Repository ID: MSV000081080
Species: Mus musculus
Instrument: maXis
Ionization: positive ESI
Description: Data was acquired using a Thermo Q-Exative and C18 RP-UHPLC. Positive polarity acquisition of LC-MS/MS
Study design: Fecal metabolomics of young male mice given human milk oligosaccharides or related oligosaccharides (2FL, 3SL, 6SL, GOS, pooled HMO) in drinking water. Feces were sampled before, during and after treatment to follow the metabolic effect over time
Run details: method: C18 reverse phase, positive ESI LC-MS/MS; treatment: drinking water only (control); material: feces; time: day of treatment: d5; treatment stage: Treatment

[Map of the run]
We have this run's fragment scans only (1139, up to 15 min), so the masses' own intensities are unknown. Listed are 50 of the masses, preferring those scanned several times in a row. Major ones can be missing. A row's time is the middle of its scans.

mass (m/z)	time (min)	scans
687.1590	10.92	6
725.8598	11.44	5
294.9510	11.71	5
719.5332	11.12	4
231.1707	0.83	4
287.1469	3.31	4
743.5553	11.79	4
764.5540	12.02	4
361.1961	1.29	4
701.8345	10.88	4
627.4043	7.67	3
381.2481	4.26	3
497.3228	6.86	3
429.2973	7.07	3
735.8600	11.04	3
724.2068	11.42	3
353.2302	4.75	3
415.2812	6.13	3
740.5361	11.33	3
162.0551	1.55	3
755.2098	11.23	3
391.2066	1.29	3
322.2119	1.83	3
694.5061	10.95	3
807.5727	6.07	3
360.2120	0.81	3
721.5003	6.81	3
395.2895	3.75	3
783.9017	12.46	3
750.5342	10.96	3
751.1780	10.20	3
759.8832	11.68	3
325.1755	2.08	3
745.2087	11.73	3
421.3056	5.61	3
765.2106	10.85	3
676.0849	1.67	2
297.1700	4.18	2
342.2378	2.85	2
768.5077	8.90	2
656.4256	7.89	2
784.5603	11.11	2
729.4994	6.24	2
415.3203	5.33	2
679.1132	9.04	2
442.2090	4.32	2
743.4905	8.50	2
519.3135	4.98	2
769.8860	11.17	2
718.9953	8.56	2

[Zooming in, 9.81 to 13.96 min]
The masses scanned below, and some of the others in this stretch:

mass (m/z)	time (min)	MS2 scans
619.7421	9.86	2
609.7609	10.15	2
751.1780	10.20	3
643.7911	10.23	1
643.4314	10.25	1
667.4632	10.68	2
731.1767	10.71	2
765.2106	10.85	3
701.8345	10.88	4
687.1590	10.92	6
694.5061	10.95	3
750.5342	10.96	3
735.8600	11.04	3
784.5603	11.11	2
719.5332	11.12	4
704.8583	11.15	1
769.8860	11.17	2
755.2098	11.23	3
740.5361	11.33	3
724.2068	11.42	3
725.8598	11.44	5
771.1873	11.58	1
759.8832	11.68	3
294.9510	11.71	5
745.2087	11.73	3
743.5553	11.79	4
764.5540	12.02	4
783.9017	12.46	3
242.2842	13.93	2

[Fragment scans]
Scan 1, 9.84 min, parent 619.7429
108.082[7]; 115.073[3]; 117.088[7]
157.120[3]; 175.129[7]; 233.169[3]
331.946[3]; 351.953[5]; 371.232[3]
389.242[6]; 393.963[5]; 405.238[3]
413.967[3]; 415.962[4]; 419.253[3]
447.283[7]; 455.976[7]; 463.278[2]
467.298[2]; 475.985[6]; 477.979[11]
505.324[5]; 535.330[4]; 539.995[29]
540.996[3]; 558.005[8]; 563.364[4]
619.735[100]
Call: Reads as inorganic or metal-containing ion. This scan alone may not settle the call.

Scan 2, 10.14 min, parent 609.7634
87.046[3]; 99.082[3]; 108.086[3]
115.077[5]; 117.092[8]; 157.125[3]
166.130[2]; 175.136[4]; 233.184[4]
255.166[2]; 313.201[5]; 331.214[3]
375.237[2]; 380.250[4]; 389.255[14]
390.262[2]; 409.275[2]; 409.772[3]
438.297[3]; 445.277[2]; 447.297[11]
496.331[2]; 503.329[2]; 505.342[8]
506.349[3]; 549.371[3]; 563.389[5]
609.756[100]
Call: By mass alone: 115.077 C6H11O2+, 99.082 C6H11O+, 87.046 C4H7O2+.

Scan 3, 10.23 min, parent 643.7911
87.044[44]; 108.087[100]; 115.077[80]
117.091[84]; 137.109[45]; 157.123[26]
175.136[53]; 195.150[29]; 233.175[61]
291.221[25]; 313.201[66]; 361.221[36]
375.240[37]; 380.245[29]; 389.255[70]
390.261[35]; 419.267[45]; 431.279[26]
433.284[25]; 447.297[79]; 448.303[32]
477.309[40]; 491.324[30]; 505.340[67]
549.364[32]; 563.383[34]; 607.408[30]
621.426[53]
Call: By mass alone: 137.109 C8H13N2+, 87.044 C4H7O2+.

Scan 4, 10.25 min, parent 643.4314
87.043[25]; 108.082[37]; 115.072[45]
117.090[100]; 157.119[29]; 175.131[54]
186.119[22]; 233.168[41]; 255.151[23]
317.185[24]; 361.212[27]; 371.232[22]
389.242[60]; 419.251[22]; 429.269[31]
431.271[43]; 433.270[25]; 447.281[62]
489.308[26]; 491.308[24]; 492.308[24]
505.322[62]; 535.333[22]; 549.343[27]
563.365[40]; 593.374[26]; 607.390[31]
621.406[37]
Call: By mass alone: 108.082 C7H10N+, 87.043 C4H7O2+.

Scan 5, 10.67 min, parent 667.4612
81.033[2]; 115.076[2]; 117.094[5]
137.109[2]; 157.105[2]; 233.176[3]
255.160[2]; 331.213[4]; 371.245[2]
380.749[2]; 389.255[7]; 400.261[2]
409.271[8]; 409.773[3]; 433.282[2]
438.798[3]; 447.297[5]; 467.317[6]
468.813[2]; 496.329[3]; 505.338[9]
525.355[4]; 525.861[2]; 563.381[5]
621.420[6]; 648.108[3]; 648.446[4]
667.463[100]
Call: Precursor loses C2H6O to 621.420. By mass alone: 137.109 C8H13N2+.

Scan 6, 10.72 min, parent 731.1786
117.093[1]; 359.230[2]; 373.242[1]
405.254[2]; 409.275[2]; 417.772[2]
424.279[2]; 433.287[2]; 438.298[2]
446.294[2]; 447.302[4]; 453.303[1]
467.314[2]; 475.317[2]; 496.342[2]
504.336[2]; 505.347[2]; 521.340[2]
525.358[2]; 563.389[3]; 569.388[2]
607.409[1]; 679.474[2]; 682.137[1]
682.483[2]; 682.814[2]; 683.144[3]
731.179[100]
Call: Best ion formula, uncertain: C32H36NaO18+. This scan alone may not settle the call.

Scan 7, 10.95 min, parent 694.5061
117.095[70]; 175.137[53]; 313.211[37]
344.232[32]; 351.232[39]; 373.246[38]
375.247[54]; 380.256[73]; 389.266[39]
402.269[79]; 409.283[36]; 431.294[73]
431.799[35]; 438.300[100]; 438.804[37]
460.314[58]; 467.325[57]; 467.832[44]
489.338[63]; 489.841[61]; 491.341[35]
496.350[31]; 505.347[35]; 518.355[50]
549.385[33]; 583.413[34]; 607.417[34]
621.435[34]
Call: The ion is best explained as C43H68NO6+.
Fragment ions:
- 351.232 = C24H31O2+
- 380.256 = C25H34NO2+
- 389.266 = C24H37O4+
- 431.294 = C30H39O2+
- 438.300 = C28H40NO3+
- 489.338 = C33H45O3+
- 491.341 = C29H47O6+
- 505.347 = C30H49O6+
- 583.413 = C40H55O3+

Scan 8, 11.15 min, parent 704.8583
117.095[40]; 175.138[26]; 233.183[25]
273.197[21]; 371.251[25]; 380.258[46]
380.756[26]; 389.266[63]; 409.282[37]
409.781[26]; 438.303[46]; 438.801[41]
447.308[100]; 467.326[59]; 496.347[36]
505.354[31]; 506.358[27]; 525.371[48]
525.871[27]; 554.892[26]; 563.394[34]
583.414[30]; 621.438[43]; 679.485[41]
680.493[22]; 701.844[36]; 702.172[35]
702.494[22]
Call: Precursor loses C12H20O10 to 380.756.

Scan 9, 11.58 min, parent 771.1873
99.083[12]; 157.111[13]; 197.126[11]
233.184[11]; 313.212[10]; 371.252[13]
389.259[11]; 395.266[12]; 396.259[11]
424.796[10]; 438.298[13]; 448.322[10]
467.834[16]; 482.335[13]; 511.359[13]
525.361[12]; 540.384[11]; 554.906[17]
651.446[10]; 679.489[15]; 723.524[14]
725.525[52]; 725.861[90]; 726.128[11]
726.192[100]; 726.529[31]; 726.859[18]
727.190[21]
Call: Precursor loses CO2 to 727.190, C2H7N to 726.128.

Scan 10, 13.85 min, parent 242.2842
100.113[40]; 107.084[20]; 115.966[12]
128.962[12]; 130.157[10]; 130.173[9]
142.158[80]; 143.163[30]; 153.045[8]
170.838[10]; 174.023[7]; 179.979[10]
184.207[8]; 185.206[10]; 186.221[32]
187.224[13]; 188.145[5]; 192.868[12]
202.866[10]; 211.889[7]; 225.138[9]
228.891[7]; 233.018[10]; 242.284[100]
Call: Ion formula C16H36N+; adduct and structure open. Likely class: Organonitrogen compounds. This scan alone may not settle the call.
Fragment ions:
- 100.113 = C6H14N+
- 130.157 = C8H20N+
- 142.158 = C9H20N+
- 184.207 = C12H26N+ (loss of C4H10)
- 186.221 = C12H28N+ (loss of C4H8)
- 242.284 = C16H36N+ precursor

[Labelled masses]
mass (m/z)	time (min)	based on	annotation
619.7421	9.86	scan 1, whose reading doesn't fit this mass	unknown
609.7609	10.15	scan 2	unknown
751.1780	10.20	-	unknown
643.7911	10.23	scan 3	unknown
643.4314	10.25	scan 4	unknown
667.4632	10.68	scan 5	unknown
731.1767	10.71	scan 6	tentatively C32H36NaO18+
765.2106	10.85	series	likely an ethoxylated polymer, one of a series 44.026 Da apart in neutral mass
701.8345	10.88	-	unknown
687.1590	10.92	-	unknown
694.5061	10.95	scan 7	C43H68NO6+
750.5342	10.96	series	likely an ethoxylated polymer, one of a series 44.026 Da apart in neutral mass
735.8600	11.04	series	likely an ethoxylated polymer, one of a series 44.026 Da apart in neutral mass
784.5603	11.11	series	likely an ethoxylated polymer, one of a series 44.026 Da apart in neutral mass
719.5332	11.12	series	likely an ethoxylated polymer, one of a series 44.026 Da apart in neutral mass
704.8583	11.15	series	likely an ethoxylated polymer, one of a series 44.026 Da apart in neutral mass
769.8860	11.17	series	likely an ethoxylated polymer, one of a series 44.026 Da apart in neutral mass
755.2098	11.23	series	likely an ethoxylated polymer, one of a series 44.026 Da apart in neutral mass
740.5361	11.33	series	likely an ethoxylated polymer, one of a series 44.026 Da apart in neutral mass
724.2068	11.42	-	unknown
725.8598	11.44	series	likely an ethoxylated polymer, one of a series 44.026 Da apart in neutral mass
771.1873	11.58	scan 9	unknown
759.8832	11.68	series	likely an ethoxylated polymer, one of a series 44.026 Da apart in neutral mass
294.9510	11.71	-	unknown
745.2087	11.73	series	likely an ethoxylated polymer, one of a series 44.026 Da apart in neutral mass
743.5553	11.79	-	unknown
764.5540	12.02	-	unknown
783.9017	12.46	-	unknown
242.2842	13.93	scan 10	probably C16H36N+